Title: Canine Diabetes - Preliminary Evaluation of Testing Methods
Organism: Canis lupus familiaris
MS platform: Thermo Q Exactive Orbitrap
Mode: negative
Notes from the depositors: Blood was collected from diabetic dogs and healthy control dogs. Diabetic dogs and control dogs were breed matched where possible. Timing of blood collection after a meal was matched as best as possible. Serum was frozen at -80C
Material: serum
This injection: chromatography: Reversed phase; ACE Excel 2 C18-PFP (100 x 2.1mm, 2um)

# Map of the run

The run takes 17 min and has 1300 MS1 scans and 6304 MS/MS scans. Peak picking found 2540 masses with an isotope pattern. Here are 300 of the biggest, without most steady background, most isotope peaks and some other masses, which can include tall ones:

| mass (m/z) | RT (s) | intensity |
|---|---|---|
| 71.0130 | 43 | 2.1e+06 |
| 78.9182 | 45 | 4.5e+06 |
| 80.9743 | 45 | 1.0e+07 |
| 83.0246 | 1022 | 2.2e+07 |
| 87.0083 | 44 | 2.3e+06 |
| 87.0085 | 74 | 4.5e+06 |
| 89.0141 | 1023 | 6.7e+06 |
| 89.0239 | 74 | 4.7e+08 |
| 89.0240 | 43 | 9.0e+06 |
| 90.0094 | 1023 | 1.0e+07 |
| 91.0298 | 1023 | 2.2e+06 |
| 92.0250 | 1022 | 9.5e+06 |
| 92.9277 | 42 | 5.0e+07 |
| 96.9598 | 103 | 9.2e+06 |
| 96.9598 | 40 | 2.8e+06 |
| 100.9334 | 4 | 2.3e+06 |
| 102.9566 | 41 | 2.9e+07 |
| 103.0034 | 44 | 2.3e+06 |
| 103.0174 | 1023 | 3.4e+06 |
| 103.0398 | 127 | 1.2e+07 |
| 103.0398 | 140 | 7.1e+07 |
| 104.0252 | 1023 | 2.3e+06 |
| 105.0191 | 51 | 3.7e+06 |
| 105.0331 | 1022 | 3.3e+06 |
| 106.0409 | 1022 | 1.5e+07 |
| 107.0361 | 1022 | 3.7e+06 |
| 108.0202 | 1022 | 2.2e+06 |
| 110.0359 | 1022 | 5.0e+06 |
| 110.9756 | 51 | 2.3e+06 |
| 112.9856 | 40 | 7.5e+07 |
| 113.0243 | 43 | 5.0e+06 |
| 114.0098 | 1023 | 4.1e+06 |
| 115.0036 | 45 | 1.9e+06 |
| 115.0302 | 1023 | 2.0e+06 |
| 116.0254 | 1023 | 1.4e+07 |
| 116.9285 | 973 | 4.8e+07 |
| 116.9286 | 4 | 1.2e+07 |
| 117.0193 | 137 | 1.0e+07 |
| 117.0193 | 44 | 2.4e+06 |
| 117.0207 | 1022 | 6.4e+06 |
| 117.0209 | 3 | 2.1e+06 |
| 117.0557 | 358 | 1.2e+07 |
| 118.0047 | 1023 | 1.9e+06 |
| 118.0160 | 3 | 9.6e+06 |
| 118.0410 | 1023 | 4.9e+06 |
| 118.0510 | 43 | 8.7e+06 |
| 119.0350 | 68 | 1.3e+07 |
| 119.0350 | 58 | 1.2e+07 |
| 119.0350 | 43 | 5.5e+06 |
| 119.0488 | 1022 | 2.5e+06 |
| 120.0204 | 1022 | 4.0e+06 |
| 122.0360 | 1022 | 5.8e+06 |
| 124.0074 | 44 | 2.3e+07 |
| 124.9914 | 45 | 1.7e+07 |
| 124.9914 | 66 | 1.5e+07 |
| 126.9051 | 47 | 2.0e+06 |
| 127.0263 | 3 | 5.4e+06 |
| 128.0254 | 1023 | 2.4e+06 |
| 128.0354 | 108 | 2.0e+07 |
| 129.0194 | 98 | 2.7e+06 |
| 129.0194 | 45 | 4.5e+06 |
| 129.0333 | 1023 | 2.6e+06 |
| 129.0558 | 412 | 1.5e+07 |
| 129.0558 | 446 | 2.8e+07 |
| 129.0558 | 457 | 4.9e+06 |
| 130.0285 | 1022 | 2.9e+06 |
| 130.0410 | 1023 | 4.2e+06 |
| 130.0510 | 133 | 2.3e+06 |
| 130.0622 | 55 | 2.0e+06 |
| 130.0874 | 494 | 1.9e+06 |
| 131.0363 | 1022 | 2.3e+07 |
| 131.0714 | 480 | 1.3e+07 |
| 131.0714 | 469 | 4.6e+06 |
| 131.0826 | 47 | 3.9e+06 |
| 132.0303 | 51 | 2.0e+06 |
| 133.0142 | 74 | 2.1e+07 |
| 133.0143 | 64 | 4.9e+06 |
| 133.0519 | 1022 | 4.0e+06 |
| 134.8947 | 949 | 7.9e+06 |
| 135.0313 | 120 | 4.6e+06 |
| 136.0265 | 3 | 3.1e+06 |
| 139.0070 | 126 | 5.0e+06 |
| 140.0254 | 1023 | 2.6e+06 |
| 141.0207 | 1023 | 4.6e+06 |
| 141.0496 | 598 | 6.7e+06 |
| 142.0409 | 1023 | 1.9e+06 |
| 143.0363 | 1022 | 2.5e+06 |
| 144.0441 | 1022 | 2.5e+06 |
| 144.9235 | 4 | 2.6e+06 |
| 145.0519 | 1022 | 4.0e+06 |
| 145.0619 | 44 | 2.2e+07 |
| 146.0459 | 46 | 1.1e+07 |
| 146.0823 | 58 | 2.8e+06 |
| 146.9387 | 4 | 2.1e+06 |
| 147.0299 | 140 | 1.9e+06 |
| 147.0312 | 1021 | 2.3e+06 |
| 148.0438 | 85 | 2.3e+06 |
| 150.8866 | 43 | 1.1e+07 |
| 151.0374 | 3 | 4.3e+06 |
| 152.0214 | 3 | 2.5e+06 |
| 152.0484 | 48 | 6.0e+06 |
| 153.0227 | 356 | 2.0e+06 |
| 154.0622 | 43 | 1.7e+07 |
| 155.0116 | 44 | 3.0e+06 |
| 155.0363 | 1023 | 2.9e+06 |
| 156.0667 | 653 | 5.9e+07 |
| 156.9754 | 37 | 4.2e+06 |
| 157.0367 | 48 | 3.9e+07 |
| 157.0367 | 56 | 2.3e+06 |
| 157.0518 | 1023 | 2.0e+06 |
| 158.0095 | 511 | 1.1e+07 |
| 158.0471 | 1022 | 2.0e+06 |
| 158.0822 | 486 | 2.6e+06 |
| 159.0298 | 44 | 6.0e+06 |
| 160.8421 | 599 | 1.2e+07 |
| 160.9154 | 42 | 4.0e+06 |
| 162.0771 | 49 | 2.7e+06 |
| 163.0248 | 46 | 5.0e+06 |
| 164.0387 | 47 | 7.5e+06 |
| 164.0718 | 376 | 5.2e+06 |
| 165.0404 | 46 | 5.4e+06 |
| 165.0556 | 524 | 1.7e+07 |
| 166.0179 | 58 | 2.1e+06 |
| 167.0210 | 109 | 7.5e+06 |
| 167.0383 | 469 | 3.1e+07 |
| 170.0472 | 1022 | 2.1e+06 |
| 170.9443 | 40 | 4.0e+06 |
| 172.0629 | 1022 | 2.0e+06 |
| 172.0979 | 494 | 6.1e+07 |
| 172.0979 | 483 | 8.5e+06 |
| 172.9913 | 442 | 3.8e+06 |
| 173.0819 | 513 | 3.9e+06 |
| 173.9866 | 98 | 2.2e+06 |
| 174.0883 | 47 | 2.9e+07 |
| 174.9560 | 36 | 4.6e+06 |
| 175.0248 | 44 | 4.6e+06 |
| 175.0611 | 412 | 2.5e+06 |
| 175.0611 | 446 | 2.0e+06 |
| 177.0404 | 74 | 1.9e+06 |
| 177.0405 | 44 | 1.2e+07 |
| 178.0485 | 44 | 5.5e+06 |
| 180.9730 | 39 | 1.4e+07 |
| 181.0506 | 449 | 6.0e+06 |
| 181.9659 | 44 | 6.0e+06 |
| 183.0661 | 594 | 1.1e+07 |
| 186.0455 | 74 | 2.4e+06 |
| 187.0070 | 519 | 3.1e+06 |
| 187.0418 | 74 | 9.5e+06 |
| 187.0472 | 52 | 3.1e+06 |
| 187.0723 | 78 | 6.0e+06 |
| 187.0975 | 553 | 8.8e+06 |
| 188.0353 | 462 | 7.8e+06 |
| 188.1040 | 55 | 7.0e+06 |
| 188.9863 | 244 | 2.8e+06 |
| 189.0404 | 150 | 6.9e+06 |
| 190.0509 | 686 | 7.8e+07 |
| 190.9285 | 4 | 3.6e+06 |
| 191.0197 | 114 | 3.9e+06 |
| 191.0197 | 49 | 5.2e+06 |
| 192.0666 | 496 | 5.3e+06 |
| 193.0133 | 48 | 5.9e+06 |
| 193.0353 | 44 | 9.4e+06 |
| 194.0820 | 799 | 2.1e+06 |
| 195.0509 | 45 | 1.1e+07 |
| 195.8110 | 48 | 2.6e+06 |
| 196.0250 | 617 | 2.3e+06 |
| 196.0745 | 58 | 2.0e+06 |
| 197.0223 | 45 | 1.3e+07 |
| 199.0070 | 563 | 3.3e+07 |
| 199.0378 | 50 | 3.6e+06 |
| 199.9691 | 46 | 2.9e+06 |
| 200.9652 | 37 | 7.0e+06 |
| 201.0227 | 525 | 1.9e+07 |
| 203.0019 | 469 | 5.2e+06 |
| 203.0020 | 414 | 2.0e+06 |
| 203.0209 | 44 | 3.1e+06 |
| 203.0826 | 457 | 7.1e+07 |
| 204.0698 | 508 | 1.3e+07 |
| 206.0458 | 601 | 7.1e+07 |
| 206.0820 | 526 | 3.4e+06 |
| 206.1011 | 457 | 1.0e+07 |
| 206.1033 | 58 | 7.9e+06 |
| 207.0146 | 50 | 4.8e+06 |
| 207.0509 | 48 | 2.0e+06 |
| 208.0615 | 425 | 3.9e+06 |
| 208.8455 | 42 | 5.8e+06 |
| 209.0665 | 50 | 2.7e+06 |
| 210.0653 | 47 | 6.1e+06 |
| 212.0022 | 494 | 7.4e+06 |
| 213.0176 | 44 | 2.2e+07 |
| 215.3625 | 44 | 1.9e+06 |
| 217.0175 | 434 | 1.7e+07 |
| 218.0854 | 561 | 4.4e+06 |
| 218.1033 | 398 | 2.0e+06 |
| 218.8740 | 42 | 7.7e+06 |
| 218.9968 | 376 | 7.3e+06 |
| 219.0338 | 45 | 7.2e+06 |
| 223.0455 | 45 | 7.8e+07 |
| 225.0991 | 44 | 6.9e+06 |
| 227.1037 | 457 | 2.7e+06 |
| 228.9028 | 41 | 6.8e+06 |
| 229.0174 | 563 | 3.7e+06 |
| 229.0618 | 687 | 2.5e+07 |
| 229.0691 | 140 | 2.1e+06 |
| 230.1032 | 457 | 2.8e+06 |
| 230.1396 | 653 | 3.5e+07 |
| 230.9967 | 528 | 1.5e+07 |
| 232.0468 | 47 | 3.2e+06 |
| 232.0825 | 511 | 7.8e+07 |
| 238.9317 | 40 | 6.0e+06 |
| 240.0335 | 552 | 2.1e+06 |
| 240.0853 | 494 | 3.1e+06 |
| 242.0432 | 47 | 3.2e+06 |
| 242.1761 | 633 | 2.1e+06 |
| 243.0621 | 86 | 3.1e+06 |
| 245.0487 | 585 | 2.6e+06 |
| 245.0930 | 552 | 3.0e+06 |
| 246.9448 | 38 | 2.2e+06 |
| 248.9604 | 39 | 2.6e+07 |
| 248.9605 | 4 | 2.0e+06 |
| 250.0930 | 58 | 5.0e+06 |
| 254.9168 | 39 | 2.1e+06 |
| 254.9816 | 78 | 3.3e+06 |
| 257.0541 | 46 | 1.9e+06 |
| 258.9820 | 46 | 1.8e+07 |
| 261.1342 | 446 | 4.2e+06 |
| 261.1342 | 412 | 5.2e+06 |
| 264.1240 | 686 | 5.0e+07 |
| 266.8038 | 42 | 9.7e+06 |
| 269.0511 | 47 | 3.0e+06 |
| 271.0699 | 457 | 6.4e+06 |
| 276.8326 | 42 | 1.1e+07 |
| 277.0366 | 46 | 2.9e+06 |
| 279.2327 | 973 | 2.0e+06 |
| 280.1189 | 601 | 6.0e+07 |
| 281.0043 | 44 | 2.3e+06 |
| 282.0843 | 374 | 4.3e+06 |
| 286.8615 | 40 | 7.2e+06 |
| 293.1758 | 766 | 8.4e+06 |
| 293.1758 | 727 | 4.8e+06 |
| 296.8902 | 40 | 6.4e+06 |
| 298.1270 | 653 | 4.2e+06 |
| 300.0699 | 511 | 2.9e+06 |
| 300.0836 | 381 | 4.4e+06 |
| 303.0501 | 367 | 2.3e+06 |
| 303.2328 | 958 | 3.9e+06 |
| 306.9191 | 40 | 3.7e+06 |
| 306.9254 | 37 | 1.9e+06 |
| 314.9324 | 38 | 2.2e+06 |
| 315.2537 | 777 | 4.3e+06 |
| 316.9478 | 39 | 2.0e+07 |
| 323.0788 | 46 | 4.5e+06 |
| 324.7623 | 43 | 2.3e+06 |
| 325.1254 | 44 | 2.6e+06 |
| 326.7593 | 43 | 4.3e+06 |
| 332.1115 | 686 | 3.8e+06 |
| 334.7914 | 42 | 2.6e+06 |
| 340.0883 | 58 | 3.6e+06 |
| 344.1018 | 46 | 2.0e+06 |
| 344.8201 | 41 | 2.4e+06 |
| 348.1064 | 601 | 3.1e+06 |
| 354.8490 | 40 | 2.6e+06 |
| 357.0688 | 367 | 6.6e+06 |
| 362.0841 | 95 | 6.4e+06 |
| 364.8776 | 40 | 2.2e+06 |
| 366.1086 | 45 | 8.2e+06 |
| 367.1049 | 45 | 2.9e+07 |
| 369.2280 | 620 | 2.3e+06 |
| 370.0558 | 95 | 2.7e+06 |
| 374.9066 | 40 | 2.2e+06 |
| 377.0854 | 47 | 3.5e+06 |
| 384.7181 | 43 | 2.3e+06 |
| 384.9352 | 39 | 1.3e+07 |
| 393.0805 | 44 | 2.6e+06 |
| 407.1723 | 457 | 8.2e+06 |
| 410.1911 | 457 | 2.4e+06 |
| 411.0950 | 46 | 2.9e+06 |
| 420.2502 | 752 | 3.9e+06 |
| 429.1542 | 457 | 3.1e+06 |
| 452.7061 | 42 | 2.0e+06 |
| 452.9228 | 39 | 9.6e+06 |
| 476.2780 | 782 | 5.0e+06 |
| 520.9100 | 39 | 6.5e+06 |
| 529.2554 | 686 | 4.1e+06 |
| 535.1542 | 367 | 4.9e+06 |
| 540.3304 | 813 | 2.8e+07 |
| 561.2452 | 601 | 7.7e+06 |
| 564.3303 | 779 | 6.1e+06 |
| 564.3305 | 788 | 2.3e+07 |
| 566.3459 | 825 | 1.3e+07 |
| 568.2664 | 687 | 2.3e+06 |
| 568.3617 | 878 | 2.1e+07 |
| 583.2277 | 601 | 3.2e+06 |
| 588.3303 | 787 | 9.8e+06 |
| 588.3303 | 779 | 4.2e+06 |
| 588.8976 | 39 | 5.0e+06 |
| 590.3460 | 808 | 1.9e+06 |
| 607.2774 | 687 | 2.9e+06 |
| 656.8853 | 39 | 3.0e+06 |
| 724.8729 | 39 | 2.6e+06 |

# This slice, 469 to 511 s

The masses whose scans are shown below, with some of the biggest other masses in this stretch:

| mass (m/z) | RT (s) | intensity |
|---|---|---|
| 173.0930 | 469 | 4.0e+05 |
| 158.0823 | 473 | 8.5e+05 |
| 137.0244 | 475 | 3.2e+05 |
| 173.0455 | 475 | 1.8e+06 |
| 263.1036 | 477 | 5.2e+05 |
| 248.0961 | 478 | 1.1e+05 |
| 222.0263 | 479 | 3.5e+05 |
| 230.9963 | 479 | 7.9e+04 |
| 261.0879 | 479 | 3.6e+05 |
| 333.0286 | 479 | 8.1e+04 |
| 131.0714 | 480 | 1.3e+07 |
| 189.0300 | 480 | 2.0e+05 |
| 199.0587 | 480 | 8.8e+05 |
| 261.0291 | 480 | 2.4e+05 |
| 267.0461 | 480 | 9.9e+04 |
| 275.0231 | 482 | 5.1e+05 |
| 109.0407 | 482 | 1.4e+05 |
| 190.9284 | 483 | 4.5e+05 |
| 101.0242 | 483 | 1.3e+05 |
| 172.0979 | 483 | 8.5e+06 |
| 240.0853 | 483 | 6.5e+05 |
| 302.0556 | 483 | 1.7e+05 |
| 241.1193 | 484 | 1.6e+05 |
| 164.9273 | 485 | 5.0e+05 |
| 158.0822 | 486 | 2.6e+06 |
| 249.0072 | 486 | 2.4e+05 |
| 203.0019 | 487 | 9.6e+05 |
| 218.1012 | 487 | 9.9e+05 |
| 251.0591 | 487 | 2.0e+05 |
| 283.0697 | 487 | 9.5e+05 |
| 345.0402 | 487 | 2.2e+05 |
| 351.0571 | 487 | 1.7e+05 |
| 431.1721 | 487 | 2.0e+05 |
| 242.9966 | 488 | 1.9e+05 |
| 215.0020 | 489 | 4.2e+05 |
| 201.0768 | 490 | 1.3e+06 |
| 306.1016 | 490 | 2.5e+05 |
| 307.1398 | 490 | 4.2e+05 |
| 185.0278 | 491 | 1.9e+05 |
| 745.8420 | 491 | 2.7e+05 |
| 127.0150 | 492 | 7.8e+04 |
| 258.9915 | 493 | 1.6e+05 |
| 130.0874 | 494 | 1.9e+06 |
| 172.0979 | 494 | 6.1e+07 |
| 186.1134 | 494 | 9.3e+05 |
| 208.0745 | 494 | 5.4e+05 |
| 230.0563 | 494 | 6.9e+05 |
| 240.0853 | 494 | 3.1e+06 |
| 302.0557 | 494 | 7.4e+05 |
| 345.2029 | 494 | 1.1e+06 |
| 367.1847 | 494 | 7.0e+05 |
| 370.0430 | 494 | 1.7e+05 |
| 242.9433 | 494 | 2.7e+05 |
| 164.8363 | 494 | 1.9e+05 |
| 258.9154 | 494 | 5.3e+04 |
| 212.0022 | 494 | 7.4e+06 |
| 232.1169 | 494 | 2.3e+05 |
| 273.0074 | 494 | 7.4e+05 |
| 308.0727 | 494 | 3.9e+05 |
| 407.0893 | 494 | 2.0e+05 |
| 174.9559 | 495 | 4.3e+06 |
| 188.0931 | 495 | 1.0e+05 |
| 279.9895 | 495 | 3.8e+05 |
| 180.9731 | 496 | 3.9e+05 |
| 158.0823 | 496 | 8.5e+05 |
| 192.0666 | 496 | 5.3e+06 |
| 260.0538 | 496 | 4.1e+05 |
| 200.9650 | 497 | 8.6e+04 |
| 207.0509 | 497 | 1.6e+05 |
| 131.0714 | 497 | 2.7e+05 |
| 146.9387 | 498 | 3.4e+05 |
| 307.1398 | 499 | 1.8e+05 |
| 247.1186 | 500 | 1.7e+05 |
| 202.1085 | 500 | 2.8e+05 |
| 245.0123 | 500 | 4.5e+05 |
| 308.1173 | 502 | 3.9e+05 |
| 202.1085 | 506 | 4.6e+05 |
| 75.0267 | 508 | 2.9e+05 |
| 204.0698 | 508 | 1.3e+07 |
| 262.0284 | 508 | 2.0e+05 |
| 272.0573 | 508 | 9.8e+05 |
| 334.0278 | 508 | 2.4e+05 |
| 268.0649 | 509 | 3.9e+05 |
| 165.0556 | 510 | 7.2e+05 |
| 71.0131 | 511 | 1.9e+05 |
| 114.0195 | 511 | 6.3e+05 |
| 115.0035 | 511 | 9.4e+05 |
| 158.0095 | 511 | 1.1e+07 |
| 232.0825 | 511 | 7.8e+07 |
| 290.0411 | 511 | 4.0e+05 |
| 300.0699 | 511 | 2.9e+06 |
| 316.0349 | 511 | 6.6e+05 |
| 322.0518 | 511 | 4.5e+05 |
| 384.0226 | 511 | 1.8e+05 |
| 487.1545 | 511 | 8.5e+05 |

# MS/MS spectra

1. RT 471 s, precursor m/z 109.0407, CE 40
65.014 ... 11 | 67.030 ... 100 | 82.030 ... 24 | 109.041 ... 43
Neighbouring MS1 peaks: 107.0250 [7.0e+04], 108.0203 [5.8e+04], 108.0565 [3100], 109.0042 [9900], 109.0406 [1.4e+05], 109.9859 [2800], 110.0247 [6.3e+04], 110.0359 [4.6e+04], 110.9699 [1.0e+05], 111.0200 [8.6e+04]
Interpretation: Ion C5H5N2O-, likely [M-H]- of C5H6N2O; structure open. (p = 0.98).
Candidates for C5H6N2O [M-H]-, with the chance of each:
0.43 N-[(Z)-2-cyanoethenyl]acetamide, CC(=O)NC=CC#N
0.08 N-(1-cyanoethenyl)acetamide, C=C(C#N)NC(C)=O
0.49 none of these
Peak assignments:
109.041 = C5H5N2O- precursor
82.030 = C4H4NO- (HCN lost)
67.030 = C3H3N2- (C2H2O lost)
65.014 = C3HN2- (C2H4O lost)

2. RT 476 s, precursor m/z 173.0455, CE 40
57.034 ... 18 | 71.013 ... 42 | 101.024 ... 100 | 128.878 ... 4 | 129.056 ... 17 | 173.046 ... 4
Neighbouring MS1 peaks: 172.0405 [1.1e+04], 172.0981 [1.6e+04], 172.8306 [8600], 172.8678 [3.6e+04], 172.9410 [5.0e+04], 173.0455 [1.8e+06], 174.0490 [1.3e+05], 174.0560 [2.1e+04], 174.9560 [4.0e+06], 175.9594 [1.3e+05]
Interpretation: Ion formula C7H9O5-; adduct and structure open. (p = 1.00).
Peak assignments:
173.046 = C7H9O5- precursor
129.056 = C6H9O3- (CO2 lost)
101.024 = C4H5O3- (C3H4O2 lost)
71.013 = C3H3O2-
57.034 = C3H5O-

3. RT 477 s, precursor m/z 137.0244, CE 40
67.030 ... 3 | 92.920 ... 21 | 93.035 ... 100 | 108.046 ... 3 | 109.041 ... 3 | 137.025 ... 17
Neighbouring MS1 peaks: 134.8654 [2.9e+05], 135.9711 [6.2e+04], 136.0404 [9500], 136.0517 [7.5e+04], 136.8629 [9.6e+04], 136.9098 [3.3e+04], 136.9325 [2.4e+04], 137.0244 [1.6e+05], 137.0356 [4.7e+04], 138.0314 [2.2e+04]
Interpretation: Ion C7H5O3-, likely [M-H]- of C7H6O3; structure open. (p = 0.98).
Candidates for C7H6O3 [M-H]-, with the chance of each:
0.19 Salicylic acid, O=C(O)c1ccccc1O
0.19 4-Hydroxybenzoic acid, O=C(O)c1ccc(O)cc1
0.05 3-hydroxybenzoic acid, O=C(O)c1cccc(O)c1
0.57 none of these
Peak assignments:
137.025 = C7H5O3- precursor
93.035 = C6H5O- (CO2 lost)

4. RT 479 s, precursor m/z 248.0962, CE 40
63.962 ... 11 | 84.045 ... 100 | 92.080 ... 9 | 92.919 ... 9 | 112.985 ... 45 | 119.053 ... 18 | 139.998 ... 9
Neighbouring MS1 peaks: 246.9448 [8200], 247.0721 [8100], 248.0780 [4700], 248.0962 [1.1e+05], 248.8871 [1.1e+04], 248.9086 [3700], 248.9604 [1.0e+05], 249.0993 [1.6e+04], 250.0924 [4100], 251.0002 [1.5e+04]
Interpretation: Ion C10H18NO4S-, likely [M-H]- of C10H19NO4S; structure open. (p = 0.96).
Peak assignments:
119.053 = C5H11OS-
84.045 = C4H6NO-

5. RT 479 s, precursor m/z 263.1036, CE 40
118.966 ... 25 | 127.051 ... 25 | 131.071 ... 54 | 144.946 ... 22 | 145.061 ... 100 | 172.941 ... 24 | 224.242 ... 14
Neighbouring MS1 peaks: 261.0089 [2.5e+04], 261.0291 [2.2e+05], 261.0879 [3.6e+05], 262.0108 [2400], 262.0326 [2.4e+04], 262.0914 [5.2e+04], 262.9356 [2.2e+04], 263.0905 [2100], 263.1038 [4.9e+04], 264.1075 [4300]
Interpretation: Tentatively Phenylacetylglutamine, NC(=O)CCC(NC(=O)Cc1ccccc1)C(=O)O or a related isomer (C13H16N2O4, [M-H]-). (p = 0.69).
Candidates for C13H16N2O4 [M-H]-, with the chance of each:
0.35 Phenylacetylglutamine, NC(=O)CCC(NC(=O)Cc1ccccc1)C(=O)O
0.04 Phenylacetylisoglutamine, NC(=O)C(CCC(=O)O)NC(=O)Cc1ccccc1
0.61 none of these
Peak assignments:
145.061 = C5H9N2O3-
131.071 = C6H11O3-
127.051 = C5H7N2O2-

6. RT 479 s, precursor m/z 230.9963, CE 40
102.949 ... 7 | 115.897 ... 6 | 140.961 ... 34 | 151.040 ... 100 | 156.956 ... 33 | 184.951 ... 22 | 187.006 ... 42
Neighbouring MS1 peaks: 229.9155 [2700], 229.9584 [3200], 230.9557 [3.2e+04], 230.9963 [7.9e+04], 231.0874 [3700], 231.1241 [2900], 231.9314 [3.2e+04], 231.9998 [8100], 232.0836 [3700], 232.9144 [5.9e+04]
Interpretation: Ion formula C8H7O6S-; adduct and structure open. (p = 1.00).
Peak assignments:
187.006 = C7H7O4S- (CO2 lost)
151.040 = C8H7O3- (SO3 lost)

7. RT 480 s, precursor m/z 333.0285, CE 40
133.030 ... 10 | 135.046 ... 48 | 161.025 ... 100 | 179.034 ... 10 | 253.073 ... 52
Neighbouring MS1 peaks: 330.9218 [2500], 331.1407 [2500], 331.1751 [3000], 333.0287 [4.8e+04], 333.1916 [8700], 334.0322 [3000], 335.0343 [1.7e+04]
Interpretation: Ion C12H13O9S-, likely [M-H]- of C12H14O9S; structure open. (p = 0.99). Class: Cinnamic acids and derivatives.
Peak assignments:
179.034 = C9H7O4-
161.025 = C9H5O3-
135.046 = C8H7O2-
133.030 = C8H5O2-

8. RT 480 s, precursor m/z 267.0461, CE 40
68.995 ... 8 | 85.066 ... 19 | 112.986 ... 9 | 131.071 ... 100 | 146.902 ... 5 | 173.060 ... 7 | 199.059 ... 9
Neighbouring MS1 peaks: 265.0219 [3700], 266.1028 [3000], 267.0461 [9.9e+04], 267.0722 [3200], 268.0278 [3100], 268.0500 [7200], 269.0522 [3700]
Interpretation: Candidate ion formulas, none certain: C9H16O5PS-, score 0.30. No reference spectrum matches.

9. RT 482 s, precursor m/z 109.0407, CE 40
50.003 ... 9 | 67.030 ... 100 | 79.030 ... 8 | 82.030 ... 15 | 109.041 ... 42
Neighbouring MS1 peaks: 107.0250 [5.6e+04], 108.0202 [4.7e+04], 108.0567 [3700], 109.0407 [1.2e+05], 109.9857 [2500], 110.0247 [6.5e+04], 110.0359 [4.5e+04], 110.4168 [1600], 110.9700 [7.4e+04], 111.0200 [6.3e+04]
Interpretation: Ion C5H5N2O-, likely [M-H]- of C5H6N2O; structure open. (p = 0.98).
Candidates for C5H6N2O [M-H]-, with the chance of each:
0.31 N-[(Z)-2-cyanoethenyl]acetamide, CC(=O)NC=CC#N
0.12 N-(1-cyanoethenyl)acetamide, C=C(C#N)NC(C)=O
0.04 1-Acetylimidazole, CC(=O)n1ccnc1
0.53 none of these
Peak assignments:
109.041 = C5H5N2O- precursor
82.030 = C4H4NO- (HCN lost)
79.030 = C4H3N2- (CH2O lost)
67.030 = C3H3N2- (C2H2O lost)
50.003 = C3N- (C2H5NO lost)

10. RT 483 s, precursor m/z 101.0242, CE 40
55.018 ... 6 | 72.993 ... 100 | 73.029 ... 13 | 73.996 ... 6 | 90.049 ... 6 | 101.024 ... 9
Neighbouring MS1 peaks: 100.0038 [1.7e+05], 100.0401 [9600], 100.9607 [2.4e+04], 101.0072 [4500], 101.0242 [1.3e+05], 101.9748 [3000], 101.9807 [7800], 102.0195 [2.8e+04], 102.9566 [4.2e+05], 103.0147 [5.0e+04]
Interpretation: Ion formula probably C4H5O3-. (p = 0.67).
Peak assignments:
101.024 = C4H5O3- precursor
73.029 = C3H5O2- (CO lost)
72.993 = C2HO3- (C2H4 lost)
55.018 = C3H3O- (CH2O2 lost)

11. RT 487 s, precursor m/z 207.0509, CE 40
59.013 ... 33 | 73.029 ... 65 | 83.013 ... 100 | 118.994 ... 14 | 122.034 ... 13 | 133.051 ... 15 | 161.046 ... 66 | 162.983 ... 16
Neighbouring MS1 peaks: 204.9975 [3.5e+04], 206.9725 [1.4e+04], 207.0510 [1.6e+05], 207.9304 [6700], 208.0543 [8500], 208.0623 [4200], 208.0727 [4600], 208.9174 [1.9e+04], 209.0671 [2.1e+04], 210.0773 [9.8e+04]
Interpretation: Ion formula C7H11O7-; adduct and structure open. (p = 1.00).
Peak assignments:
161.046 = C6H9O5- (CH2O2 lost)
133.051 = C5H9O4- (C2H2O3 lost)
83.013 = C4H3O2-
73.029 = C3H5O2-
59.013 = C2H3O2-

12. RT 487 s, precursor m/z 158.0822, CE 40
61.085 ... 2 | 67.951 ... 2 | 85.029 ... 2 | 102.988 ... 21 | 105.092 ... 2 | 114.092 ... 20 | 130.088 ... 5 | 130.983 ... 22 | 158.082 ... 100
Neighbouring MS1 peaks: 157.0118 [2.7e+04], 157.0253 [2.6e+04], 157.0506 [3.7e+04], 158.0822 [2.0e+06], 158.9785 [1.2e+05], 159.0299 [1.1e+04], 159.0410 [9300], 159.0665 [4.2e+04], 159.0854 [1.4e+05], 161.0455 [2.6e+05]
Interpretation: Ion C7H12NO3-, likely [M-H]- of C7H13NO3; structure open.

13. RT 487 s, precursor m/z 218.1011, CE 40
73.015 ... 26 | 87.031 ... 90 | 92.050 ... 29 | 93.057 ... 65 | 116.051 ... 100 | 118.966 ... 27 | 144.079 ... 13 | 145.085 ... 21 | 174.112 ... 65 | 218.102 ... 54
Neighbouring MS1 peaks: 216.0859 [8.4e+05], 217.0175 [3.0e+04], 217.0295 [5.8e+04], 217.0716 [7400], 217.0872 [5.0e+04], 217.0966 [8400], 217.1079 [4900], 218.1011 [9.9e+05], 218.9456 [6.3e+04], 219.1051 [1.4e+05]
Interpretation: Neutral losses: CO2 to 174.112. Formula: undetermined. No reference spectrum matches.

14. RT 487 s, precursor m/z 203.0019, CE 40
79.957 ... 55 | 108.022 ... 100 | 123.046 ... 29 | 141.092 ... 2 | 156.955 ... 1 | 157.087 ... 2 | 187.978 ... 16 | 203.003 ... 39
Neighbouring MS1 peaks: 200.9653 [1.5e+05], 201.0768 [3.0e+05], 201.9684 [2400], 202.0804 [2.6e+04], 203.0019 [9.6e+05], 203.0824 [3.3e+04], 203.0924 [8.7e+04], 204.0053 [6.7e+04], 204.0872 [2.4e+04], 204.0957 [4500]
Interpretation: Ion C7H7O5S-, likely [M-H]- of C7H8O5S; structure open. (p = 0.97).
Candidates for C7H8O5S [M-H]-, with the chance of each:
0.12 2-Methoxyphenol sulfate, COc1ccccc1OS(=O)(=O)O
0.03 3-Methoxyphenol sulfate, COc1cccc(OS(=O)(=O)O)c1
0.85 none of these
Peak assignments:
203.003 = C7H7O5S- precursor
187.978 = C6H4O5S-•
123.046 = C7H7O2- (SO3 lost)
108.022 = C6H4O2-•

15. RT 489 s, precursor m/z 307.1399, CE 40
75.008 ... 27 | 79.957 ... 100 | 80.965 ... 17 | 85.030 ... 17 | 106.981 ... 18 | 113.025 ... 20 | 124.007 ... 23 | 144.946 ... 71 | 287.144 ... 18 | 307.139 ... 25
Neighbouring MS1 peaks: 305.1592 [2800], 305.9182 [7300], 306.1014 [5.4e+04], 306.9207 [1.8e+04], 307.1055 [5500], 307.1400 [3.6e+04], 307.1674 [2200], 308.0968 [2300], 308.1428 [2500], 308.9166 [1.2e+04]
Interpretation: Formula: undetermined. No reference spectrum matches.

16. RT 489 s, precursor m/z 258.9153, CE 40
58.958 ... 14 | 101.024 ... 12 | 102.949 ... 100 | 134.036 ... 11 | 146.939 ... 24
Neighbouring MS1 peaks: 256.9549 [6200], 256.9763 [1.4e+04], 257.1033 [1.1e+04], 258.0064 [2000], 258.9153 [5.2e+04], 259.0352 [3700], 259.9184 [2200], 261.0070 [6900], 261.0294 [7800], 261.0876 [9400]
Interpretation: Likely inorganic or metal-containing ion. (p = 0.80)

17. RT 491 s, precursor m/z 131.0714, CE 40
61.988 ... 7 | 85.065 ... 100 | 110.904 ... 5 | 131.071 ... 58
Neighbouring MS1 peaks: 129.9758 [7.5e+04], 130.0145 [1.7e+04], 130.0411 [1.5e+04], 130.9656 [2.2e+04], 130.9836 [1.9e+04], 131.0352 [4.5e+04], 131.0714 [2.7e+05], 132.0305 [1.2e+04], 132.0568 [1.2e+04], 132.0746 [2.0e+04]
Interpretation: Ion formula C6H11O3-; adduct and structure open. (p = 1.00).
Peak assignments:
131.071 = C6H11O3- precursor
85.065 = C5H9O- (CH2O2 lost)

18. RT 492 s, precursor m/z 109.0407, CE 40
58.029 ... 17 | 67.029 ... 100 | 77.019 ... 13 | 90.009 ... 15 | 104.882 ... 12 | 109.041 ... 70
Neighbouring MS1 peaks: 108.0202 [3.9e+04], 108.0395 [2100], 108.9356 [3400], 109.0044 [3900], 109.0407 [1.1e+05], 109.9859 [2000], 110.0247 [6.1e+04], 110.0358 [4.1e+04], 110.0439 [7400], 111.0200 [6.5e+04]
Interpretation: Ion C5H5N2O-, likely [M-H]- of C5H6N2O; structure open. (p = 0.98).
Candidates for C5H6N2O [M-H]-, with the chance of each:
0.36 1-Acetylimidazole, CC(=O)n1ccnc1
0.64 none of these
Peak assignments:
109.041 = C5H5N2O- precursor
67.029 = C3H3N2- (C2H2O lost)

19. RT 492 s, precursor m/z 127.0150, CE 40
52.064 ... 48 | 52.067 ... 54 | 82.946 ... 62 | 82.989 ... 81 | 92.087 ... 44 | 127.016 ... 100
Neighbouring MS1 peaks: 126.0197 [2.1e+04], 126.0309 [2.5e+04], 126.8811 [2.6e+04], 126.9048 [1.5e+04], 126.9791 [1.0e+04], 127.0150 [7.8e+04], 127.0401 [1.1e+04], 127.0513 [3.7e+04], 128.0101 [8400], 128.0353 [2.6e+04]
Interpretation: Ion formula probably C4H3N2O3-. The spectrum may be mixed.

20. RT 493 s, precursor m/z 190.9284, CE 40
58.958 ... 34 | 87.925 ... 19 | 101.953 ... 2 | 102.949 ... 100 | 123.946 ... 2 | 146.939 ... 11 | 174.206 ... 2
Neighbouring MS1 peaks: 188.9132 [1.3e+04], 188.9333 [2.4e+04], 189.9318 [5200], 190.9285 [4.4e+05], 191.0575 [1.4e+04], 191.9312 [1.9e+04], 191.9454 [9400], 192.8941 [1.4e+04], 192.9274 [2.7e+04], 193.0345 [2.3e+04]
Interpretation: Likely inorganic or metal-containing ion. (p = 0.80)

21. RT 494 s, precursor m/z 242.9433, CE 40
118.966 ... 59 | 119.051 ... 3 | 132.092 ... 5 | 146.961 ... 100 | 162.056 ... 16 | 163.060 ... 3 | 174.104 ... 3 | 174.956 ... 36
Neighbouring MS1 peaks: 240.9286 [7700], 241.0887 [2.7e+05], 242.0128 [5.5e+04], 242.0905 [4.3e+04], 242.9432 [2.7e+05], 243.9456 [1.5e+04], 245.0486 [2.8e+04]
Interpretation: Likely inorganic or metal-containing ion. (p = 0.80)

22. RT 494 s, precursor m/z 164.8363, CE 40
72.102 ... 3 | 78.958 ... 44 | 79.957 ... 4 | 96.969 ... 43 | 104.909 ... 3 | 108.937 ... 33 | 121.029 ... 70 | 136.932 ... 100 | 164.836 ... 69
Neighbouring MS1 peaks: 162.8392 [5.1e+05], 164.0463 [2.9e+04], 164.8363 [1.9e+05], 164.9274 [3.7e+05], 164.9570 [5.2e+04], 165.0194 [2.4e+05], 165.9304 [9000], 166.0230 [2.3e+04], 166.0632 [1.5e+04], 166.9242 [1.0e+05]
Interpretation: Likely inorganic or metal-containing ion. (p = 0.80) The spectrum may be mixed.

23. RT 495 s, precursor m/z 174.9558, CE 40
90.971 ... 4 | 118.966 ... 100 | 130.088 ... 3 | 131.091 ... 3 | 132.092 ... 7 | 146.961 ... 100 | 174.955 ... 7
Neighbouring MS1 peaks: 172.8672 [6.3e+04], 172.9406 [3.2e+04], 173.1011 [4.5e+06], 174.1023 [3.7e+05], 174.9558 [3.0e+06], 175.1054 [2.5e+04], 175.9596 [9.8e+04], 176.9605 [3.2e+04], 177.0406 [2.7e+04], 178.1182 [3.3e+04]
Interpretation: Probably not a sample metabolite as such: calcium adduct ion, CaC3H3O6-. (p = 0.89)

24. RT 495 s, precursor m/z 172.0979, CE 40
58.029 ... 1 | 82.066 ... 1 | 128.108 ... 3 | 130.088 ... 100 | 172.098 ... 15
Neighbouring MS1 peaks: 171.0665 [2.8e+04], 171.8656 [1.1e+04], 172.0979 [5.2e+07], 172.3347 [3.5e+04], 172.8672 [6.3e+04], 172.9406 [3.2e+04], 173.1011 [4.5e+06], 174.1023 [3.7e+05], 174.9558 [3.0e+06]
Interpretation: Tentatively N-acetyl-l-leucine, CC(=O)NC(CC(C)C)C(=O)O or a related isomer (C8H15NO3, [M-H]-). (p = 0.52).
Peak assignments:
172.098 = C8H14NO3- precursor
130.088 = C6H12NO2- (C2H2O lost)

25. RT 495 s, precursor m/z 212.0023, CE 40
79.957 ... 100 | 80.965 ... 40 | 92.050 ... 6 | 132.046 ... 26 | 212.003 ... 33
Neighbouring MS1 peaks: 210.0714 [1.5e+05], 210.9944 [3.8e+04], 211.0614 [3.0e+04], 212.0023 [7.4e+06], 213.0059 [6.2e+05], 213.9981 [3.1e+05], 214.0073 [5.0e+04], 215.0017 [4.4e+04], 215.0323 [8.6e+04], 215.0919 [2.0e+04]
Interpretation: [M-H]- of C8H7NO4S; best candidate, uncertain: Indoxyl sulfate, O=S(=O)(O)Oc1c[nH]c2ccccc12. (p = 0.64). Class: Organic sulfuric acids and derivatives.
Candidates for C8H7NO4S [M-H]-, with the chance of each:
0.64 Indoxyl sulfate, O=S(=O)(O)Oc1c[nH]c2ccccc12
0.03 O=S(=O)(O)Oc1ccc2[nH]ccc2c1 (in silico)
0.33 none of these
Peak assignments:
212.003 = C8H6NO4S- precursor
132.046 = C8H6NO- (SO3 lost)
92.050 = C6H6N-
80.965 = HO3S-

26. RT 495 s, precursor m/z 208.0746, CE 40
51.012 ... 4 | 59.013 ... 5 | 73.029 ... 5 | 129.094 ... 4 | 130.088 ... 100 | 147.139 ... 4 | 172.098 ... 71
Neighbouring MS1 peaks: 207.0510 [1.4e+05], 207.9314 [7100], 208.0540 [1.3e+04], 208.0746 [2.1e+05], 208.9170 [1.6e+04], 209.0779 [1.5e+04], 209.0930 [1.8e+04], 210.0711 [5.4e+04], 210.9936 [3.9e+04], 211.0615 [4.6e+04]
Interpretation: Comes out with scan 24, and the two masses fit one molecule, C8H15NO3, as [M-H]- there and [M+Cl]- here. The ion is then C8H15ClNO3-.
Candidates, with the chance of each:
0.15 N-acetyl-l-leucine, CC(=O)NC(CC(C)C)C(=O)O as [M+Cl]-
0.06 N-Acetyl-allo-isoleucine, CCC(C)C(NC(C)=O)C(=O)O as [M+Cl]-
0.03 2-[(3-chloro-2-hydroxypropyl)amino]-3-methylbutanoic acid, CC(C)C(NCC(O)CCl)C(=O)O as [M-H]-
0.76 none of these
Peak assignments:
172.098 = C8H14NO3- (HCl lost)
130.088 = C6H12NO2- (C2H3ClO lost)
73.029 = C3H5O2-
59.013 = C2H3O2-

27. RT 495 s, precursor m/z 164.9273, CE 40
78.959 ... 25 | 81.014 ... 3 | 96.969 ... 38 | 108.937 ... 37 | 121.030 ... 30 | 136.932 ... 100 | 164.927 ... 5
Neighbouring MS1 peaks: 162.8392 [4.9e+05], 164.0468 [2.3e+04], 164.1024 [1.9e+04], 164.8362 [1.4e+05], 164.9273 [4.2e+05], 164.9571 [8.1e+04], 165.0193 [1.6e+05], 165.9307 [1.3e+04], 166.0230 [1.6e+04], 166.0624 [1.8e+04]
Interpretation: Likely inorganic or metal-containing ion. (p = 0.80)

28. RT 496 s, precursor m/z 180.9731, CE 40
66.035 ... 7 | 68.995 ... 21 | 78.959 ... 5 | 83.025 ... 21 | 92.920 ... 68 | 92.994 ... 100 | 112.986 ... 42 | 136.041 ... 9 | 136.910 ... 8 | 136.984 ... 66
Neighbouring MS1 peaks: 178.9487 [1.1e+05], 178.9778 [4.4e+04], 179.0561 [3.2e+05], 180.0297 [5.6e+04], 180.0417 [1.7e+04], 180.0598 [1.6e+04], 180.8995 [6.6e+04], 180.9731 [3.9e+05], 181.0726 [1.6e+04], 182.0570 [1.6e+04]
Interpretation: Likely Trifluoroacetic acid, O=C(O)C(F)(F)F (C2HF3O2, [M-H+HCOONa]-). Another ion of the same compound would help confirm this. (p = 0.73).
Peak assignments:
136.984 = C2HF3NaO2- (CO2 lost)
112.986 = C2F3O2- (CHNaO2 lost)
68.995 = CF3-

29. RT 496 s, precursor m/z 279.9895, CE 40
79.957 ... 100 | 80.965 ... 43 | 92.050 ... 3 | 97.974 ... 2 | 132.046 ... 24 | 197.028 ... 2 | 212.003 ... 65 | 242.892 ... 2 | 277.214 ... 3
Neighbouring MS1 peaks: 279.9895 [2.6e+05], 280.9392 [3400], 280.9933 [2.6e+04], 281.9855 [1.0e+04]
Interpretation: Appears at about the same time as scan 25, and the two masses fit one molecule, C8H7NO4S, as [M-H]- there and [M-H+HCOONa]- here. [M-H+HCOONa]- of C8H7NO4S; best candidate, uncertain: Indoxyl sulfate, O=S(=O)(O)Oc1c[nH]c2ccccc12. Another ion of the same compound would help confirm this. (p = 0.54).
Peak assignments:
212.003 = C8H6NO4S- (CHNaO2 lost)
132.046 = C8H6NO-
80.965 = HO3S-

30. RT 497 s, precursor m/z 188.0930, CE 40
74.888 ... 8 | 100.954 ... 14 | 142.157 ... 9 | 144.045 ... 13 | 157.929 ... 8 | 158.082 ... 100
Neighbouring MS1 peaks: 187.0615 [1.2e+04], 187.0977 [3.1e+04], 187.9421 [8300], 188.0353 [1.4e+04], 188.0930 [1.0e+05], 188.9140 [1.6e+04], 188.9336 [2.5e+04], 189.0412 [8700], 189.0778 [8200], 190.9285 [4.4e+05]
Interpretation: Ion C8H14NO4-, likely [M-H]- of C8H15NO4; structure open. (p = 0.73).
Peak assignments:
158.082 = C7H12NO3- (CH2O lost)

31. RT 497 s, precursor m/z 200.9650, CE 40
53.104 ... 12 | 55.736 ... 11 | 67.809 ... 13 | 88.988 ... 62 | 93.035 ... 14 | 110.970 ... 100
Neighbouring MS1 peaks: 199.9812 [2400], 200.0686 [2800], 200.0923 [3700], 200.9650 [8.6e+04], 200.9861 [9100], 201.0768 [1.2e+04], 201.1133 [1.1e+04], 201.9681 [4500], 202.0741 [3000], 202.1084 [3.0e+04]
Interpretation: Likely inorganic or metal-containing ion. (p = 0.80)

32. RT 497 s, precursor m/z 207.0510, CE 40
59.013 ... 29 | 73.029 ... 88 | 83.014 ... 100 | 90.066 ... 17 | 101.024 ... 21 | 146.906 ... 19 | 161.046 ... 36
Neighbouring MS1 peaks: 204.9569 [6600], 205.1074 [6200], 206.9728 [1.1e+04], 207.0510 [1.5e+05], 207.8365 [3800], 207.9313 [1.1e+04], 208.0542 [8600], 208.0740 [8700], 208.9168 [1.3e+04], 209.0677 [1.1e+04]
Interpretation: Ion formula C7H11O7-; adduct and structure open. A better scan would help confirm this. (p = 0.98).
Peak assignments:
161.046 = C6H9O5- (CH2O2 lost)
101.024 = C4H5O3-
83.014 = C4H3O2-
73.029 = C3H5O2-
59.013 = C2H3O2-

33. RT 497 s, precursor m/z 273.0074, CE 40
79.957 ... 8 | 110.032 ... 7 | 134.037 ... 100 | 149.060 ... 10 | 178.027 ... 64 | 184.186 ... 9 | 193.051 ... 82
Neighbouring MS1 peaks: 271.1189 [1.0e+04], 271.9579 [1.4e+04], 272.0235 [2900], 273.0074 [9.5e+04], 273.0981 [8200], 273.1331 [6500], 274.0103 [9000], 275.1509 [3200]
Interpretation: [M-H]- of C10H10O7S; best candidate, uncertain: ferulic acid 4-sulfate, COc1cc(C=CC(=O)O)ccc1OS(=O)(=O)O. (p = 0.54).
Candidates for C10H10O7S [M-H]-, with the chance of each:
0.54 ferulic acid 4-sulfate, COc1cc(C=CC(=O)O)ccc1OS(=O)(=O)O
0.09 Isoferulic acid 3-sulfate, COc1ccc(C=CC(=O)O)cc1OS(=O)(=O)O
0.37 none of these
Peak assignments:
193.051 = C10H9O4- (SO3 lost)
178.027 = C9H6O4-•
149.060 = C9H9O2-
134.037 = C8H6O2-•

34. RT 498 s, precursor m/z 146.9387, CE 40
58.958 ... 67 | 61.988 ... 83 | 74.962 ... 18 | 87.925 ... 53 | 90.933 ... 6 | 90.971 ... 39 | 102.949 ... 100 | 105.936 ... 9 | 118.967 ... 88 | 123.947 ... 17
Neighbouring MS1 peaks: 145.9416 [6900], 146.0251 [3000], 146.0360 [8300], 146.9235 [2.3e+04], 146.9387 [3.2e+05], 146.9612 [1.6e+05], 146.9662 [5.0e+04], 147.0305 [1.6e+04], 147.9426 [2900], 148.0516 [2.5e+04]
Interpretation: Likely inorganic or metal-containing ion. (p = 0.80)

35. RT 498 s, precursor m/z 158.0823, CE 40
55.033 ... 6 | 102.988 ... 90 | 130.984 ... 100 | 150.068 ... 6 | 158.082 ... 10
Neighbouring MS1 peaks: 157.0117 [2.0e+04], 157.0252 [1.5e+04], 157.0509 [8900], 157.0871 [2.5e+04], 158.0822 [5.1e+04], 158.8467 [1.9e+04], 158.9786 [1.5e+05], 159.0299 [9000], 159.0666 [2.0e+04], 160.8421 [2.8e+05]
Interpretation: Ion formula probably C7H12NO3-. Much of the strong signal is not assigned to this ion.

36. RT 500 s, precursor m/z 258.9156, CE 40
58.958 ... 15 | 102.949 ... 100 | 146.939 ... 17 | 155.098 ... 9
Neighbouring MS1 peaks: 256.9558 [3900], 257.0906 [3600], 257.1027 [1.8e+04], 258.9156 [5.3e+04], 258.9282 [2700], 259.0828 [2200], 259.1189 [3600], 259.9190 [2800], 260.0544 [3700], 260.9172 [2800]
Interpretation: Likely inorganic or metal-containing ion. (p = 0.80)

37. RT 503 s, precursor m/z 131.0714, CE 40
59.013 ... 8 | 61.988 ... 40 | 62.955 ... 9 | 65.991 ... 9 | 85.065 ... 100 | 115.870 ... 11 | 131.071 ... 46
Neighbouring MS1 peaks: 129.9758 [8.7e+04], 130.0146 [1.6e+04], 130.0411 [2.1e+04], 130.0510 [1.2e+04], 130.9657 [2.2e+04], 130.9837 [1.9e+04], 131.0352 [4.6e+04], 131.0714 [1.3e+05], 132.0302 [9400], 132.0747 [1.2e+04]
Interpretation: Ion formula C6H11O3-; adduct and structure open. A better scan would help confirm this. (p = 0.98).
Peak assignments:
131.071 = C6H11O3- precursor
85.065 = C5H9O- (CH2O2 lost)
59.013 = C2H3O2- (C4H8O lost)

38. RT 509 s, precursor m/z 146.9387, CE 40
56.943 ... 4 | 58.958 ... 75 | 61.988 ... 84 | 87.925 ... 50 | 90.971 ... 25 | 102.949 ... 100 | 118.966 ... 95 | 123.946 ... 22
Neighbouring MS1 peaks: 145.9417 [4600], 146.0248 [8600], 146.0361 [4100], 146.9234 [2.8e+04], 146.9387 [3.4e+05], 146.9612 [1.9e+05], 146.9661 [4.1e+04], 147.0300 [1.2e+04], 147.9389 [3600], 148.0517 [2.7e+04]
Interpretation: Likely inorganic or metal-containing ion. (p = 0.80)

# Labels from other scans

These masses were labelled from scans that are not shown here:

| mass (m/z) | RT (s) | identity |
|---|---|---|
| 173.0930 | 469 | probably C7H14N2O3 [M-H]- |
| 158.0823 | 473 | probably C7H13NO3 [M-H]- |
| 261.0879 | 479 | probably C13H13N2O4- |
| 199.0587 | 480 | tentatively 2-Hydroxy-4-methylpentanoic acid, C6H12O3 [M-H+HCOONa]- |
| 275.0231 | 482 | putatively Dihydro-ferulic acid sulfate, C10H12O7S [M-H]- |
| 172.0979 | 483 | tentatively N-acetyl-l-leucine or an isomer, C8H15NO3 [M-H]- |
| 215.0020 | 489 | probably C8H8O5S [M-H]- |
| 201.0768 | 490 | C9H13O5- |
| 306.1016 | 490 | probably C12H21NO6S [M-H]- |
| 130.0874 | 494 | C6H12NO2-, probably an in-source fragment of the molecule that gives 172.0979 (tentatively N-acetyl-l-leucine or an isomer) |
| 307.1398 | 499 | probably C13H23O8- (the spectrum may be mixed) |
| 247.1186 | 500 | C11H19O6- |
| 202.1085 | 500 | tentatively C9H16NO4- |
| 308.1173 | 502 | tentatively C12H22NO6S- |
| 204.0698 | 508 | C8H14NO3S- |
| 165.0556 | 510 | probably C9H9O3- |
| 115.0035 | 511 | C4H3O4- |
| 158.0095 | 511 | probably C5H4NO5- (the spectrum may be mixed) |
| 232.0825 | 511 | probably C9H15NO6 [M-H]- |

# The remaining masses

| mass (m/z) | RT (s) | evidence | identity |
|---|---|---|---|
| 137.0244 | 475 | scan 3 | probably C7H6O3 [M-H]- |
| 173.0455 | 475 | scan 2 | C7H9O5- |
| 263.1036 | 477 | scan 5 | tentatively Phenylacetylglutamine or an isomer, C13H16N2O4 [M-H]- |
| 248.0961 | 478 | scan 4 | probably C10H19NO4S [M-H]- |
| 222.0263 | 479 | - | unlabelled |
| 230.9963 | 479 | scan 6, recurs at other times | C8H7O6S- (perhaps background, or a peak's tail) |
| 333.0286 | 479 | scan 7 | probably C12H14O9S [M-H]- |
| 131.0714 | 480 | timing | probably [M-H]- of the molecule that gives 199.0587 (tentatively 2-Hydroxy-4-methylpentanoic acid) |
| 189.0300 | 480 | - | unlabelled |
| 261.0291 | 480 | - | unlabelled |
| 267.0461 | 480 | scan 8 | unlabelled |
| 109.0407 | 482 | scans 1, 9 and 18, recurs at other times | probably C5H6N2O [M-H]- (perhaps background, or a peak's tail) |
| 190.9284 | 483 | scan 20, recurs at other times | probably an inorganic or metal-containing ion (perhaps background, or a peak's tail) |
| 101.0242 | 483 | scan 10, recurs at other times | tentatively C4H5O3- (perhaps background, or a peak's tail) |
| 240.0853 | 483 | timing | probably [M-H+HCOONa]- of the molecule that gives 172.0979 (tentatively N-acetyl-l-leucine or an isomer) |
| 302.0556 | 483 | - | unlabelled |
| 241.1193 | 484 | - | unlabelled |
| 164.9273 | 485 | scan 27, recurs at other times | probably an inorganic or metal-containing ion (perhaps background, or a peak's tail) |
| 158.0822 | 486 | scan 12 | probably C7H13NO3 [M-H]- |
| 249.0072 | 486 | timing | probably [M+HCOO]- of the molecule that gives 203.0019 (C7H8O5S) |
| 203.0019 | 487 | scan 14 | probably C7H8O5S [M-H]- |
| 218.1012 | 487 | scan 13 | unlabelled |
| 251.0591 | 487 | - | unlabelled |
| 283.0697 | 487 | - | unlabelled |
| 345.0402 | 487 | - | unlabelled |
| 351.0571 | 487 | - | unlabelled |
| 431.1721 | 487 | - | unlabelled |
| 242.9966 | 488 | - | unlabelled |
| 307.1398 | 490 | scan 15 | unlabelled |
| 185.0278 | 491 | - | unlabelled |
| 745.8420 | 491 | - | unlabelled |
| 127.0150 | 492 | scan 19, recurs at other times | tentatively C4H3N2O3- (the spectrum may be mixed) (perhaps background, or a peak's tail) |
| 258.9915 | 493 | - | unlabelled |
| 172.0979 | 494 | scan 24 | tentatively N-acetyl-l-leucine or an isomer, C8H15NO3 [M-H]- |
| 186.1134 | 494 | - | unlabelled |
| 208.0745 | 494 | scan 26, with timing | probably [M+Cl]- of the molecule that gives 172.0979 (tentatively N-acetyl-l-leucine or an isomer) |
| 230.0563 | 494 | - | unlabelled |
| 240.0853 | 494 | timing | probably [M-H+HCOONa]- of the molecule that gives 172.0979 (tentatively N-acetyl-l-leucine or an isomer) |
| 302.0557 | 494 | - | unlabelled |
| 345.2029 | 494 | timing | probably [2M-H]- of the molecule that gives 172.0979 (tentatively N-acetyl-l-leucine or an isomer) |
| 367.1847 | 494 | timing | probably [2M+Na-2H]- of the molecule that gives 172.0979 (tentatively N-acetyl-l-leucine or an isomer) |
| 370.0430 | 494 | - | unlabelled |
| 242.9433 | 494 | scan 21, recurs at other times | probably an inorganic or metal-containing ion (perhaps background, or a peak's tail) |
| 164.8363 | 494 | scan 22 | probably an inorganic or metal-containing ion |
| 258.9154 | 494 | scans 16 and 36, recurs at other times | probably an inorganic or metal-containing ion (perhaps background, or a peak's tail) |
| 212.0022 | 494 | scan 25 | tentatively Indoxyl sulfate, C8H7NO4S [M-H]- |
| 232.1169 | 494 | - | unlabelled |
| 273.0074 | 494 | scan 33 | tentatively ferulic acid 4-sulfate, C10H10O7S [M-H]- |
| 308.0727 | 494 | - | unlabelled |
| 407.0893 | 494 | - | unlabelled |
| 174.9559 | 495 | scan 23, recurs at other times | probably a calcium adduct ion (perhaps background, or a peak's tail) |
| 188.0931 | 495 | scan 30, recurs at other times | probably C8H15NO4 [M-H]- (perhaps background, or a peak's tail) |
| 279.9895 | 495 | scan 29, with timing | probably [M-H+HCOONa]- of the molecule that gives 212.0022 (tentatively Indoxyl sulfate) |
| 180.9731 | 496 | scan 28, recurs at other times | likely Trifluoroacetic acid, C2HF3O2 [M-H+HCOONa]-, usually a lab contaminant (perhaps background, or a peak's tail) |
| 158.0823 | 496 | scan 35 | tentatively C7H12NO3- (the spectrum may be mixed) |
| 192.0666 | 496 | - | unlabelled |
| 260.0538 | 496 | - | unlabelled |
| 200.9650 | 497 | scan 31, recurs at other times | probably an inorganic or metal-containing ion (perhaps background, or a peak's tail) |
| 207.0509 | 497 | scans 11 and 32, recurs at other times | C7H11O7- (perhaps background, or a peak's tail) |
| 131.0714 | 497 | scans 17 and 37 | C6H11O3- |
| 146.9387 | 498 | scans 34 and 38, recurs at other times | probably an inorganic or metal-containing ion (perhaps background, or a peak's tail) |
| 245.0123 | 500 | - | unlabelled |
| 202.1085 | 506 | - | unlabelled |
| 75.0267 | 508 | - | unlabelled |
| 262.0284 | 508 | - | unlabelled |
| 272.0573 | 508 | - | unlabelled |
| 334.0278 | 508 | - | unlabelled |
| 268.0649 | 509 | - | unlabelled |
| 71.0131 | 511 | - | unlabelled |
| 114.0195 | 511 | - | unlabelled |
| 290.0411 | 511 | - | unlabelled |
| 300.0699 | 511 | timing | probably [M-H+HCOONa]- of the molecule that gives 232.0825 (C9H15NO6) |
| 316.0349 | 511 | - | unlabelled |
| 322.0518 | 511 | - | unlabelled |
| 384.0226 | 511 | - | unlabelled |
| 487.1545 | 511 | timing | probably [2M+Na-2H]- of the molecule that gives 232.0825 (C9H15NO6) |

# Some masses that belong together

- At 480 s, 2 masses probably come from one molecule, tentatively 2-Hydroxy-4-methylpentanoic acid (C6H12O3): 199.0587 [M-H+HCOONa]- and 131.0714 [M-H]-.
- At 483 s, 2 masses probably come from one molecule, tentatively N-acetyl-l-leucine or an isomer (C8H15NO3): 172.0979 [M-H]- and 240.0853 [M-H+HCOONa]-.
- At 487 s, 2 masses probably come from one molecule, C7H8O5S: 203.0019 [M-H]- and 249.0072 [M+HCOO]-.
- At 494 s, 6 masses probably come from one molecule, tentatively N-acetyl-l-leucine or an isomer (C8H15NO3): 172.0979 [M-H]-, 208.0745 [M+Cl]-, 240.0853 [M-H+HCOONa]-, 345.2029 [2M-H]-, 367.1847 [2M+Na-2H]- and 130.0874 fragment.
- At 494 s, 2 masses probably come from one molecule, tentatively Indoxyl sulfate (C8H7NO4S): 212.0022 [M-H]- and 279.9895 [M-H+HCOONa]-.
- At 511 s, 3 masses probably come from one molecule, C9H15NO6: 232.0825 [M-H]-, 300.0699 [M-H+HCOONa]- and 487.1545 [2M+Na-2H]-.